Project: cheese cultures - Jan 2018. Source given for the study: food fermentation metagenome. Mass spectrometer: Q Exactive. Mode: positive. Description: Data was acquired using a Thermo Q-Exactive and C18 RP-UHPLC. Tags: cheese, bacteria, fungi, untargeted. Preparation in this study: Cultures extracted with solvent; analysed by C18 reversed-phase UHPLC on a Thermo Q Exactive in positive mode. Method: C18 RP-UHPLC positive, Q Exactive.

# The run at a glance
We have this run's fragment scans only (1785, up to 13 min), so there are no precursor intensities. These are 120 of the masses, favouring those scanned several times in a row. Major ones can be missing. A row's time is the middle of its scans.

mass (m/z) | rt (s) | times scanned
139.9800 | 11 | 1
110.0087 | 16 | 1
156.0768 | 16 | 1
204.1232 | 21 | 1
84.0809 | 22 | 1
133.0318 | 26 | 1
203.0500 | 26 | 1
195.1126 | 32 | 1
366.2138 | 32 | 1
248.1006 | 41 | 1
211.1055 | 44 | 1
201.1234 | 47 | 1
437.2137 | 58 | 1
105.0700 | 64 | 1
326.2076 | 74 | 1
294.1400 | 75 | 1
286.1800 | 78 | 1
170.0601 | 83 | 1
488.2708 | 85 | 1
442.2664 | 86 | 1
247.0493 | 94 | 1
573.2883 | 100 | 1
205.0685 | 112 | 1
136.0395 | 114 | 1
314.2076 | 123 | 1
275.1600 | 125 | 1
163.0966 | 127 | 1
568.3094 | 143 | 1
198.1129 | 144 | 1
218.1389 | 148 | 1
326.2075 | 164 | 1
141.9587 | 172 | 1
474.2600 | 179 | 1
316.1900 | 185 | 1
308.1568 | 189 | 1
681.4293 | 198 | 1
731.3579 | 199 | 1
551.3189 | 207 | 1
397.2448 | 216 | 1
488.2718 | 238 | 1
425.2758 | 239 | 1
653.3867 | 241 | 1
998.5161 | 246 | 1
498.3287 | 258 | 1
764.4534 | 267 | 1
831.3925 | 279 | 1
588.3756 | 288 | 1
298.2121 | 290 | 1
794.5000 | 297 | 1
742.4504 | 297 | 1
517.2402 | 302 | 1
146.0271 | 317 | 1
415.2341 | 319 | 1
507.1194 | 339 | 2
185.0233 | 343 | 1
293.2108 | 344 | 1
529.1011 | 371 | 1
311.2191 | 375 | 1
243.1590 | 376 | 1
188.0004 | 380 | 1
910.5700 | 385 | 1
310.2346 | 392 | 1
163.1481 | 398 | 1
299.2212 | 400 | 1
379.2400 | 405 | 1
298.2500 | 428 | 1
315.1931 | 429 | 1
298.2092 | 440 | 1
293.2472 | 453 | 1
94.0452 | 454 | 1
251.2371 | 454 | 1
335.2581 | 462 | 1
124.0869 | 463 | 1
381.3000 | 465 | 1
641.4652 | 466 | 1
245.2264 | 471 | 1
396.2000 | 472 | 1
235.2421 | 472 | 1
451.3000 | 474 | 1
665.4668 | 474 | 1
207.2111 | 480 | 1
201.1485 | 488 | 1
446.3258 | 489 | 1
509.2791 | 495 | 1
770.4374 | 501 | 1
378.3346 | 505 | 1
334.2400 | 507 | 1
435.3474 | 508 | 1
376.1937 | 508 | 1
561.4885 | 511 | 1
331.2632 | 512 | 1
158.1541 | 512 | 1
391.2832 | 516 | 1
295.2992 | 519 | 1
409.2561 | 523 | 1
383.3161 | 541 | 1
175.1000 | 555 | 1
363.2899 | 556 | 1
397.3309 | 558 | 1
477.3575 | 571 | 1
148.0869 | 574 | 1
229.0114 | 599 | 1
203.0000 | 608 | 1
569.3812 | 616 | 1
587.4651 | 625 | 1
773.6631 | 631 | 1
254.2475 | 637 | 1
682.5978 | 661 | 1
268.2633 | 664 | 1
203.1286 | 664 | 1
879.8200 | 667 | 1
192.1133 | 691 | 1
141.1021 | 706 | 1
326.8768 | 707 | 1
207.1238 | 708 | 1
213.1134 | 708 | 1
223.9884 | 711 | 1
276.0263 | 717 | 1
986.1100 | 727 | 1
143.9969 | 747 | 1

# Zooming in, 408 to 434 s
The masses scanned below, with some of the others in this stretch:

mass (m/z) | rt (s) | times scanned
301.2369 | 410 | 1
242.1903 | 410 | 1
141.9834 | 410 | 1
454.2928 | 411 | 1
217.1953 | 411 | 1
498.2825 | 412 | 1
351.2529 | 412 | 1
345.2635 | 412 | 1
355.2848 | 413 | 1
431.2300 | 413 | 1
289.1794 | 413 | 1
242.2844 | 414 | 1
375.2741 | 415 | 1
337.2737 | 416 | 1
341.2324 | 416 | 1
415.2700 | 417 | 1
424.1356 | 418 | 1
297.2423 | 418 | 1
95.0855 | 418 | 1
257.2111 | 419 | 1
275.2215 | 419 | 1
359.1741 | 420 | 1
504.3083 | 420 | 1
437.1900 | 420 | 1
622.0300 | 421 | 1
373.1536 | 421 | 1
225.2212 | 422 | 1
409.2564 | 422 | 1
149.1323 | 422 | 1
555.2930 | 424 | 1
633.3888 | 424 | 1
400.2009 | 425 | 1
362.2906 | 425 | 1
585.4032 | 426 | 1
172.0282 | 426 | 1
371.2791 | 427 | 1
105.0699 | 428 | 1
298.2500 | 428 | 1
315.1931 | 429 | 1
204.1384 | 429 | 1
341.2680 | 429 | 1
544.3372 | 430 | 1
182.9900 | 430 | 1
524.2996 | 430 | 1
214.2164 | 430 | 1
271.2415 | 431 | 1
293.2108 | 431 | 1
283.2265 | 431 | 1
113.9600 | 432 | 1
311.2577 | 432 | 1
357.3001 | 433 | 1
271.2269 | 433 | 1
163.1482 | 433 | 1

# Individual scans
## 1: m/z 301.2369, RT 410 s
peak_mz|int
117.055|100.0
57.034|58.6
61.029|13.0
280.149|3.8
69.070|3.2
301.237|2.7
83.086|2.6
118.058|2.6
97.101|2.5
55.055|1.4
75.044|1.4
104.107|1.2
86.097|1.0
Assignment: Ion C17H33O4+, likely [M+H]+ of C17H32O4; structure open. (p = 0.94).
Annotated peaks:
301.237: C17H33O4+ (precursor)
117.055: C5H9O3+ (loss of C12H24O)
61.029: C2H5O2+
57.034: C3H5O+
Possible structures for C17H32O4 [M+H]+ (probability):
CCCCCCCCCCCC1OCC2OCC(O)C2O1 12%
CCCCCCCCCCCC1OCC(COC(C)=O)O1 (in silico) 4%
none of these 84%

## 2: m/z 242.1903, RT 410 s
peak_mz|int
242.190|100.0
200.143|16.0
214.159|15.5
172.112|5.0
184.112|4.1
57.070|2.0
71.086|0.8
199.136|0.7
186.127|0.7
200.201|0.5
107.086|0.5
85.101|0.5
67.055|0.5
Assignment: Ion formula C17H24N+; adduct and structure open. (p = 0.99).
Annotated peaks:
242.190: C17H24N+ (precursor)
214.159: C15H20N+ (loss of C2H4)
200.143: C14H18N+ (loss of C3H6)
186.127: C13H16N+ (loss of C4H8)
184.112: C13H14N+ (loss of C4H10)
172.112: C12H14N+ (loss of C5H10)
71.086: C5H11+ (loss of C12H13N)
57.070: C4H9+ (loss of C13H15N)

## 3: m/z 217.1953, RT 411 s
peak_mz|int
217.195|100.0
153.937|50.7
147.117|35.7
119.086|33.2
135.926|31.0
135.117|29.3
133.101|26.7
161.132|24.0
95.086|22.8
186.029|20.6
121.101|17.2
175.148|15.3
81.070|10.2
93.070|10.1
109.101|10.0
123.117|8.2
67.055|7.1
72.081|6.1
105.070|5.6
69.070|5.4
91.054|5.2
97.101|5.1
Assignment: Ion formula C16H25+; adduct and structure open. (p = 1.00).
Annotated peaks:
217.195: C16H25+ (precursor)
175.148: C13H19+ (loss of C3H6)
161.132: C12H17+ (loss of C4H8)
147.117: C11H15+ (loss of C5H10)
135.117: C10H15+ (loss of C6H10)
133.101: C10H13+ (loss of C6H12)
123.117: C9H15+ (loss of C7H10)
121.101: C9H13+ (loss of C7H12)
119.086: C9H11+ (loss of C7H14)
109.101: C8H13+ (loss of C8H12)
105.070: C8H9+ (loss of C8H16)
97.101: C7H13+ (loss of C9H12)
95.086: C7H11+ (loss of C9H14)
93.070: C7H9+ (loss of C9H16)
91.054: C7H7+ (loss of C9H18)
81.070: C6H9+ (loss of C10H16)
69.070: C5H9+ (loss of C11H16)
67.055: C5H7+ (loss of C11H18)

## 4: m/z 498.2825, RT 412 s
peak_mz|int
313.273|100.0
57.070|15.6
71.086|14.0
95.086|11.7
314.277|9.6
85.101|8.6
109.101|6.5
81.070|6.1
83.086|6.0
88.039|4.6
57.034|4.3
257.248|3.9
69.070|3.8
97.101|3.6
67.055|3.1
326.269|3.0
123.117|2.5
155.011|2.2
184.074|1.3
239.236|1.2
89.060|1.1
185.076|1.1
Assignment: Ion formula C22H45NO9P+; adduct and structure open. (p = 1.00). Likely class: Glycerophospholipids.
Annotated peaks:
313.273: C19H37O3+ (loss of C3H8NO6P)
109.101: C8H13+
95.086: C7H11+
88.039: C3H6NO2+
85.101: C6H13+
83.086: C6H11+
81.070: C6H9+
71.086: C5H11+
57.070: C4H9+
57.034: C3H5O+

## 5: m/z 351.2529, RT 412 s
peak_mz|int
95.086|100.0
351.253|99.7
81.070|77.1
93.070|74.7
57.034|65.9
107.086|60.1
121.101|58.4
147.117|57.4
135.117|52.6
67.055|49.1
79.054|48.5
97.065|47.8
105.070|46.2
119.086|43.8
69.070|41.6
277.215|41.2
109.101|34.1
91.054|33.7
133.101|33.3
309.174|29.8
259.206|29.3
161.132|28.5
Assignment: Ion C21H35O4+, likely [M+H]+ of C21H34O4; structure open. (p = 0.89).
Annotated peaks:
351.253: C21H35O4+ (precursor)
277.215: C18H29O2+ (loss of C3H6O2)
259.206: C18H27O+ (loss of C3H8O3)
161.132: C12H17+ (loss of C9H18O4)
147.117: C11H15+
135.117: C10H15+
133.101: C10H13+
121.101: C9H13+
119.086: C9H11+
109.101: C8H13+
107.086: C8H11+
105.070: C8H9+
97.065: C6H9O+
95.086: C7H11+
93.070: C7H9+
91.054: C7H7+
81.070: C6H9+
79.054: C6H7+
69.070: C5H9+
67.055: C5H7+
57.034: C3H5O+

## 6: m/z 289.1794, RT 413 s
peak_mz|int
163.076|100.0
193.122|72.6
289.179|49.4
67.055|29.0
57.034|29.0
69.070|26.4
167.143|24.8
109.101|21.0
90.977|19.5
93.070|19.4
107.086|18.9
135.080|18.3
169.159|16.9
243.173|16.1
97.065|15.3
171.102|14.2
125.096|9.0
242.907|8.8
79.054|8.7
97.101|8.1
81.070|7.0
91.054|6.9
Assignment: Ion formula C18H25O3+; adduct and structure open. A better scan would help confirm this. (p = 0.94).
Annotated peaks:
289.179: C18H25O3+ (precursor)
193.122: C12H17O2+ (loss of C6H8O)
171.102: C9H15O3+ (loss of C9H10)
169.159: C11H21O+ (loss of C7H4O2)
167.143: C11H19O+ (loss of C7H6O2)
163.076: C10H11O2+ (loss of C8H14O)
135.080: C9H11O+ (loss of C9H14O2)
125.096: C8H13O+ (loss of C10H12O2)
109.101: C8H13+ (loss of C10H12O3)
107.086: C8H11+ (loss of C10H14O3)
97.101: C7H13+ (loss of C11H12O3)
97.065: C6H9O+ (loss of C12H16O2)
93.070: C7H9+ (loss of C11H16O3)
91.054: C7H7+ (loss of C11H18O3)
81.070: C6H9+
79.054: C6H7+
69.070: C5H9+
67.055: C5H7+
57.034: C3H5O+

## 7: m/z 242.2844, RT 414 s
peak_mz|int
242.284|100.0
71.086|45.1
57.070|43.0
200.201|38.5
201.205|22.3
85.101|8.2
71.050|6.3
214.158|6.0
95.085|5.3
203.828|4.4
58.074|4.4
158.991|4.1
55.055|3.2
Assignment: Ion formula C16H36N+; adduct and structure open. (p = 0.98). Likely class: Organonitrogen compounds. A better scan would help confirm this.
Annotated peaks:
242.284: C16H36N+ (precursor)
85.101: C6H13+ (loss of C10H23N)
71.086: C5H11+ (loss of C11H25N)
57.070: C4H9+ (loss of C12H27N)

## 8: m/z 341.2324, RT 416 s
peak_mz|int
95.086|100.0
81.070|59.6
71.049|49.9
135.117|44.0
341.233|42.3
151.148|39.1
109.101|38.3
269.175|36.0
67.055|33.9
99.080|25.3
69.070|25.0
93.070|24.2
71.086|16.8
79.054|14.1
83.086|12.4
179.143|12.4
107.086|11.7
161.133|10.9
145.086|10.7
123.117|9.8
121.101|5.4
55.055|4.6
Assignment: Tentative composition C19H33O5+. (p = 0.80).
Annotated peaks:
341.233: C19H33O5+ (precursor)
269.175: C15H25O4+ (loss of C4H8O)
179.143: C12H19O+ (loss of C7H14O4)
161.133: C12H17+ (loss of C7H16O5)
151.148: C11H19+ (loss of C8H14O5)
145.086: C7H13O3+ (loss of C12H20O2)
135.117: C10H15+
123.117: C9H15+
121.101: C9H13+
109.101: C8H13+
107.086: C8H11+
99.080: C6H11O+
95.086: C7H11+
93.070: C7H9+
83.086: C6H11+
81.070: C6H9+
79.054: C6H7+
71.086: C5H11+
71.049: C4H7O+
69.070: C5H9+
67.055: C5H7+
55.055: C4H7+

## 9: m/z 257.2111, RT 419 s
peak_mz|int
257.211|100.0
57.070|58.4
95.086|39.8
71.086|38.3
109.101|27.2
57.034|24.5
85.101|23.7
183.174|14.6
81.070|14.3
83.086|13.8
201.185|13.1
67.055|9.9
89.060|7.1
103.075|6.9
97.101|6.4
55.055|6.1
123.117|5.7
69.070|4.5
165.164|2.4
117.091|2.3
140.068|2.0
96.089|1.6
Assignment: Ion formula C15H29O3+; adduct and structure open. (p = 1.00). Likely class: Glycerolipids.
Annotated peaks:
257.211: C15H29O3+ (precursor)
201.185: C12H25O2+ (loss of C3H4O)
183.174: C12H23O+ (loss of C3H6O2)
165.164: C12H21+ (loss of C3H8O3)
123.117: C9H15+ (loss of C6H14O3)
109.101: C8H13+ (loss of C7H16O3)
103.075: C5H11O2+ (loss of C10H18O)
97.101: C7H13+ (loss of C8H16O3)
95.086: C7H11+ (loss of C8H18O3)
85.101: C6H13+ (loss of C9H16O3)
83.086: C6H11+ (loss of C9H18O3)
81.070: C6H9+ (loss of C9H20O3)
71.086: C5H11+ (loss of C10H18O3)
69.070: C5H9+ (loss of C10H20O3)
67.055: C5H7+ (loss of C10H22O3)
57.070: C4H9+
57.034: C3H5O+
55.055: C4H7+

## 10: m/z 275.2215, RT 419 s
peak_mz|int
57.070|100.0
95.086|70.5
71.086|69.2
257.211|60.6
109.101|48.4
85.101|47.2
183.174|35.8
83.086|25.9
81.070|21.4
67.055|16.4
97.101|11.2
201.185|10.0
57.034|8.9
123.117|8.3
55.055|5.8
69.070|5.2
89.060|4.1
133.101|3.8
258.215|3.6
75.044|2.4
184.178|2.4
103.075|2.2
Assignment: [M+H]+ of MG 12:0, C15H30O4. (p = 0.95).
Annotated peaks:
257.211: C15H29O3+ (loss of H2O)
201.185: C12H25O2+ (loss of C3H6O2)
183.174: C12H23O+ (loss of C3H8O3)
123.117: C9H15+
109.101: C8H13+
97.101: C7H13+ (loss of C8H18O4)
95.086: C7H11+
85.101: C6H13+ (loss of C9H18O4)
83.086: C6H11+ (loss of C9H20O4)
81.070: C6H9+
71.086: C5H11+
69.070: C5H9+
67.055: C5H7+
57.070: C4H9+
57.034: C3H5O+
55.055: C4H7+

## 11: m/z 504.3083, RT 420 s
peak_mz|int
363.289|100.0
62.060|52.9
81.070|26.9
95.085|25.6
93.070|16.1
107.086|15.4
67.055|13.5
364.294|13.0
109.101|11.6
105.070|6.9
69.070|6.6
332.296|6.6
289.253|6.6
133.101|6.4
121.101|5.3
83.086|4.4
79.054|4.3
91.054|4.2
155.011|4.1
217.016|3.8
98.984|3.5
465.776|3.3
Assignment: lysophosphatidylethanolamine; LPE 20:3; C25H46NO7P; [M+H]+.
Annotated peaks:
363.289: C23H39O3+ (loss of C2H8NO4P)
332.296: C22H38NO+ (loss of C3H9O6P)
289.253: C20H33O+
155.011: C3H8O5P+
133.101: C10H13+
121.101: C9H13+
109.101: C8H13+
107.086: C8H11+
105.070: C8H9+
95.085: C7H11+
93.070: C7H9+
91.054: C7H7+
83.086: C6H11+
81.070: C6H9+
79.054: C6H7+
69.070: C5H9+
67.055: C5H7+
62.060: C2H8NO+

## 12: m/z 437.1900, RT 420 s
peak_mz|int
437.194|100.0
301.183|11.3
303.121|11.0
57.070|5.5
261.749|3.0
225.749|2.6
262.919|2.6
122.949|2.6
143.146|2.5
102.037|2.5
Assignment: By mass alone: 57.070 C4H9+. Candidate ion formulas, none certain: C25H29N2O3S+, score 0.22.

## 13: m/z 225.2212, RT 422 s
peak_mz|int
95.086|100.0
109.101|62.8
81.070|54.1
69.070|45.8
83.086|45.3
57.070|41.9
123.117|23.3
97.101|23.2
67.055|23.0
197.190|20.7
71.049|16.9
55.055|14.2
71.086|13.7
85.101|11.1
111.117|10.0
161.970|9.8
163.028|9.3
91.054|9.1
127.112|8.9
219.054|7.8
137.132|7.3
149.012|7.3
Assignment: Ion formula C15H29O+; adduct and structure open. (p = 1.00).
Annotated peaks:
197.190: C13H25O+ (loss of C2H4)
137.132: C10H17+ (loss of C5H12O)
127.112: C8H15O+ (loss of C7H14)
123.117: C9H15+ (loss of C6H14O)
111.117: C8H15+ (loss of C7H14O)
109.101: C8H13+ (loss of C7H16O)
97.101: C7H13+ (loss of C8H16O)
95.086: C7H11+ (loss of C8H18O)
85.101: C6H13+ (loss of C9H16O)
83.086: C6H11+ (loss of C9H18O)
81.070: C6H9+ (loss of C9H20O)
71.086: C5H11+ (loss of C10H18O)
71.049: C4H7O+ (loss of C11H22)
69.070: C5H9+ (loss of C10H20O)
67.055: C5H7+ (loss of C10H22O)
57.070: C4H9+ (loss of C11H20O)
55.055: C4H7+ (loss of C11H22O)

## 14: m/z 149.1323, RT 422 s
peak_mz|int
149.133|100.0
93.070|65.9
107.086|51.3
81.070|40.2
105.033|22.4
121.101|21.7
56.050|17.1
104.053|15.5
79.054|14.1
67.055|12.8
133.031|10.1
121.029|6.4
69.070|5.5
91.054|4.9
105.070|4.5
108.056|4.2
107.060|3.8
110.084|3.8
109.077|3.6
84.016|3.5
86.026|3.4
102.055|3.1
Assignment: Ion formula C11H17+; adduct and structure open. (p = 1.00).
Annotated peaks:
149.133: C11H17+ (precursor)
121.101: C9H13+ (loss of C2H4)
107.086: C8H11+ (loss of C3H6)
105.070: C8H9+ (loss of C3H8)
93.070: C7H9+ (loss of C4H8)
91.054: C7H7+ (loss of C4H10)
81.070: C6H9+ (loss of C5H8)
79.054: C6H7+ (loss of C5H10)
69.070: C5H9+ (loss of C6H8)
67.055: C5H7+ (loss of C6H10)

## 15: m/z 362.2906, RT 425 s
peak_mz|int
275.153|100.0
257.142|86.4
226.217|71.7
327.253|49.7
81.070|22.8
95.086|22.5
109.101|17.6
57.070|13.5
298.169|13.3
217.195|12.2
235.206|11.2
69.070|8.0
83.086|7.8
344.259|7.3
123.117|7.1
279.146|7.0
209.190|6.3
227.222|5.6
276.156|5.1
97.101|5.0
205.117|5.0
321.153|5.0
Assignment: Losses from the precursor: H2O + NH3 to 327.253. By mass alone: 123.117 C9H15+, 109.101 C8H13+, 97.101 C7H13+, 95.086 C7H11+, 83.086 C6H11+, 81.070 C6H9+, 69.070 C5H9+, 57.070 C4H9+.

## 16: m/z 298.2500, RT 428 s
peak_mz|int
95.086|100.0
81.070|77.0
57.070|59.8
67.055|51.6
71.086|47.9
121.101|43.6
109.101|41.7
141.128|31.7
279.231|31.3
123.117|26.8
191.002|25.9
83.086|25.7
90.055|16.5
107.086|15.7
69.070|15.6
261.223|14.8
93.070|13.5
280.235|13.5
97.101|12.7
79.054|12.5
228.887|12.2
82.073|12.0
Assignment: By mass alone: 141.128 C9H17O+, 123.117 C9H15+, 121.101 C9H13+, 109.101 C8H13+, 107.086 C8H11+, 97.101 C7H13+, 95.086 C7H11+, 93.070 C7H9+, 90.055 C3H8NO2+, 83.086 C6H11+, 81.070 C6H9+, 79.054 C6H7+, 71.086 C5H11+, 69.070 C5H9+, 67.055 C5H7+, 57.070 C4H9+.

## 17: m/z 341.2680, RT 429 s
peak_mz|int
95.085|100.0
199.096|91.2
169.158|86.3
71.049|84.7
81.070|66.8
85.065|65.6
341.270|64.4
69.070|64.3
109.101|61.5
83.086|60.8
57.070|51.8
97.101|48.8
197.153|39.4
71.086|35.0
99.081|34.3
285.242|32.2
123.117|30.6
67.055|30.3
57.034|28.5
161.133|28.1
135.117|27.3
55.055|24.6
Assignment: Ion formula C20H37O4+; adduct and structure open. (p = 1.00).
Annotated peaks:
341.270: C20H37O4+ (precursor)
285.242: C17H33O3+ (loss of C3H4O)
199.096: C10H15O4+ (loss of C10H22)
197.153: C12H21O2+ (loss of C8H16O2)
169.158: C11H21O+ (loss of C9H16O3)
161.133: C12H17+
135.117: C10H15+
123.117: C9H15+
109.101: C8H13+
99.081: C6H11O+
97.101: C7H13+
95.085: C7H11+
85.065: C5H9O+
83.086: C6H11+
81.070: C6H9+
71.086: C5H11+
71.049: C4H7O+
69.070: C5H9+
67.055: C5H7+
57.070: C4H9+
57.034: C3H5O+
55.055: C4H7+

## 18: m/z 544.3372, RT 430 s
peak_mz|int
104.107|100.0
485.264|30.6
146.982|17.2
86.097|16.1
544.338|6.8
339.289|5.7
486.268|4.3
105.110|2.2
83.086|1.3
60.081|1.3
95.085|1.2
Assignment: LPC 18:1, C26H52NO7P, [M+Na]+ (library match).
Annotated peaks:
544.338: C26H52NNaO7P+ (precursor)
485.264: C23H43NaO7P+ (loss of C3H9N)
339.289: C21H39O3+
146.982: C2H5NaO4P+
104.107: C5H14NO+
95.085: C7H11+
86.097: C5H12N+
83.086: C6H11+

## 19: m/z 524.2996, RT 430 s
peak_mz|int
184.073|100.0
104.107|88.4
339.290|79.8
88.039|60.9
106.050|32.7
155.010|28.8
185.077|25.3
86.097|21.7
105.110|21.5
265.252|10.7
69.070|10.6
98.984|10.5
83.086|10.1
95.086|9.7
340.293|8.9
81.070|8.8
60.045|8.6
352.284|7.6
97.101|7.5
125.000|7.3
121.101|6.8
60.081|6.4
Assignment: [M+H]+ of LPS 18:1, C24H46NO9P. (p = 0.91).
Annotated peaks:
352.284: C21H38NO3+ (loss of C3H9O6P)
339.290: C21H39O3+ (loss of C3H8NO6P)
265.252: C18H33O+
184.073: C5H15NO4P+
155.010: C3H8O5P+
125.000: C2H6O4P+
121.101: C9H13+
106.050: C3H8NO3+
104.107: C5H14NO+
98.984: H4O4P+
97.101: C7H13+
95.086: C7H11+
88.039: C3H6NO2+
86.097: C5H12N+
83.086: C6H11+
81.070: C6H9+
69.070: C5H9+
60.081: C3H10N+
60.045: C2H6NO+

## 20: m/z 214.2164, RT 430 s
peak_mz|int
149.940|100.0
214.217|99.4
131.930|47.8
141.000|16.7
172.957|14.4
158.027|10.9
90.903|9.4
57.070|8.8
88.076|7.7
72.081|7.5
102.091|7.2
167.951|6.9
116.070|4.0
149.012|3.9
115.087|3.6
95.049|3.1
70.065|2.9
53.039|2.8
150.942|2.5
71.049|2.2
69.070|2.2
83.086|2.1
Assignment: Ion formula C13H28NO+; adduct and structure open. Some main peaks are unassigned, so the spectrum may be mixed.

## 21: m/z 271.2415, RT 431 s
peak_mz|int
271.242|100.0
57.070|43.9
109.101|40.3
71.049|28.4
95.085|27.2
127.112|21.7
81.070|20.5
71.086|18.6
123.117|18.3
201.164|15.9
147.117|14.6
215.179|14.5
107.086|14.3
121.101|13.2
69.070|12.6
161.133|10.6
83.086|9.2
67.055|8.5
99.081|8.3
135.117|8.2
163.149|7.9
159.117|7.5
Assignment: Ion formula C20H31+; adduct and structure open. (p = 1.00).
Annotated peaks:
271.242: C20H31+ (precursor)
215.179: C16H23+ (loss of C4H8)
201.164: C15H21+ (loss of C5H10)
163.149: C12H19+ (loss of C8H12)
161.133: C12H17+ (loss of C8H14)
159.117: C12H15+ (loss of C8H16)
147.117: C11H15+ (loss of C9H16)
135.117: C10H15+ (loss of C10H16)
123.117: C9H15+ (loss of C11H16)
121.101: C9H13+ (loss of C11H18)
109.101: C8H13+ (loss of C12H18)
107.086: C8H11+ (loss of C12H20)
95.085: C7H11+ (loss of C13H20)
83.086: C6H11+ (loss of C14H20)
81.070: C6H9+ (loss of C14H22)
71.086: C5H11+
69.070: C5H9+
67.055: C5H7+
57.070: C4H9+

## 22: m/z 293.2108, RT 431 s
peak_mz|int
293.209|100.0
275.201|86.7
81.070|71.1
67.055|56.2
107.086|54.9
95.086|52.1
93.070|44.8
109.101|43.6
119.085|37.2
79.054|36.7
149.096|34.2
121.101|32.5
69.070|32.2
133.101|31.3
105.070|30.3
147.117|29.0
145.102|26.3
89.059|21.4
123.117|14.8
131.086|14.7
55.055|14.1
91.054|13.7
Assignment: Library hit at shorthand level: FA 18:2;O3 | C18H32O5 | [M+H-2H2O]+. Compound class: fatty acid.
Annotated peaks:
293.209: C18H29O3+ (precursor)
275.201: C18H27O2+ (loss of H2O)
149.096: C10H13O+ (loss of C8H16O2)
147.117: C11H15+ (loss of C7H14O3)
145.102: C11H13+ (loss of C7H16O3)
133.101: C10H13+ (loss of C8H16O3)
131.086: C10H11+ (loss of C8H18O3)
123.117: C9H15+ (loss of C9H14O3)
121.101: C9H13+ (loss of C9H16O3)
119.085: C9H11+ (loss of C9H18O3)
109.101: C8H13+ (loss of C10H16O3)
107.086: C8H11+ (loss of C10H18O3)
105.070: C8H9+ (loss of C10H20O3)
95.086: C7H11+ (loss of C11H18O3)
93.070: C7H9+
91.054: C7H7+
81.070: C6H9+
79.054: C6H7+
69.070: C5H9+
67.055: C5H7+
55.055: C4H7+

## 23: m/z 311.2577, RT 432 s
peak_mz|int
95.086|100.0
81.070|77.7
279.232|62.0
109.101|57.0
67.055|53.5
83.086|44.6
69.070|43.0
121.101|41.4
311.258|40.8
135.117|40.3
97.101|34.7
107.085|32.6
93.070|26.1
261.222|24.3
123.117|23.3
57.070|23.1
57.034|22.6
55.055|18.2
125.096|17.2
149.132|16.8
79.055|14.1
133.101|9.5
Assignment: Ion formula C19H35O3+; adduct and structure open. (p = 1.00). Likely class: Fatty Acyls.
Annotated peaks:
311.258: C19H35O3+ (precursor)
279.232: C18H31O2+ (loss of CH4O)
261.222: C18H29O+
149.132: C11H17+ (loss of C8H18O3)
135.117: C10H15+ (loss of C9H20O3)
133.101: C10H13+
125.096: C8H13O+ (loss of C11H22O2)
123.117: C9H15+ (loss of C10H20O3)
121.101: C9H13+ (loss of C10H22O3)
109.101: C8H13+
107.085: C8H11+
97.101: C7H13+
95.086: C7H11+
93.070: C7H9+
83.086: C6H11+
81.070: C6H9+
79.055: C6H7+
69.070: C5H9+
67.055: C5H7+
57.070: C4H9+
57.034: C3H5O+
55.055: C4H7+

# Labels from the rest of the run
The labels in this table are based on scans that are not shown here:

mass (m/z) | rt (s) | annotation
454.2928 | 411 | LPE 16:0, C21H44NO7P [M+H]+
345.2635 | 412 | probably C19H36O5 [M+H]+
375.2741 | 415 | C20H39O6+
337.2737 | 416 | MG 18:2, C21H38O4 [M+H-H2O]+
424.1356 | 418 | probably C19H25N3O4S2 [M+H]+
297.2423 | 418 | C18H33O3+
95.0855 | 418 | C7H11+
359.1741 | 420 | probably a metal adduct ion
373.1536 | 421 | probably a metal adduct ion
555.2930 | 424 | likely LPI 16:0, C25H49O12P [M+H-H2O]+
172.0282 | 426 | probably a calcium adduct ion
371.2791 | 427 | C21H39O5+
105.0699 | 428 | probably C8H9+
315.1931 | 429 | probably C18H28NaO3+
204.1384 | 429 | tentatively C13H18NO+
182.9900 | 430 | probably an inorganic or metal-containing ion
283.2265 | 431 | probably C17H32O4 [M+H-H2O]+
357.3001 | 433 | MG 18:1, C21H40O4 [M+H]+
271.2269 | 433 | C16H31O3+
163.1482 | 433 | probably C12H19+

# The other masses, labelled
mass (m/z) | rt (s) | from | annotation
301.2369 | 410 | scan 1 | probably C17H32O4 [M+H]+
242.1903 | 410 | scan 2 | C17H24N+
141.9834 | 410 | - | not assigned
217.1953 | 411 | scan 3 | C16H25+
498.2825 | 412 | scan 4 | C22H45NO9P+
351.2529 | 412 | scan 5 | probably C21H34O4 [M+H]+
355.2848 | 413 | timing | probably [M+H]+ of the molecule that gives 337.2737 (MG 18:2)
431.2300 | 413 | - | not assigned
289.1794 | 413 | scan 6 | probably C18H25O3+
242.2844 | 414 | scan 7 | probably C16H36N+
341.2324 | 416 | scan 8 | tentatively C19H33O5+
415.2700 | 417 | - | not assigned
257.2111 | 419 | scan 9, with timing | probably [M+H-H2O]+ of the molecule that gives 275.2215 (MG 12:0)
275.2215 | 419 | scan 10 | MG 12:0, C15H30O4 [M+H]+
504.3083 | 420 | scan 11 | LPE 20:3, C25H46NO7P [M+H]+
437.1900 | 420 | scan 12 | not assigned
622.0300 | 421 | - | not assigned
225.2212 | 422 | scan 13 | C15H29O+
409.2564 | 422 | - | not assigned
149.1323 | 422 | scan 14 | C11H17+
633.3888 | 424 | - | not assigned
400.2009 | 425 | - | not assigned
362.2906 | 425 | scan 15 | not assigned
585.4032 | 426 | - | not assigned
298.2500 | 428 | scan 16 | not assigned
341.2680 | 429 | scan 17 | C20H37O4+
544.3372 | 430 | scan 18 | putatively LPC 18:1, C26H52NO7P [M+Na]+
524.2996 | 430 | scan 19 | LPS 18:1, C24H46NO9P [M+H]+
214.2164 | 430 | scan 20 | probably C13H28NO+ (the spectrum may be mixed)
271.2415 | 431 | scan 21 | C20H31+
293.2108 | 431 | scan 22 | putatively FA 18:2;O3, C18H32O5 [M+H-2H2O]+
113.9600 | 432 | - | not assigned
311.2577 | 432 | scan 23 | C19H35O3+

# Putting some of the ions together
- At 416 s, 2 masses probably come from one molecule, MG 18:2 (C21H38O4): 337.2737 [M+H-H2O]+ and 355.2848 [M+H]+.
- At 419 s, 2 masses probably come from one molecule, MG 12:0 (C15H30O4): 275.2215 [M+H]+ and 257.2111 [M+H-H2O]+.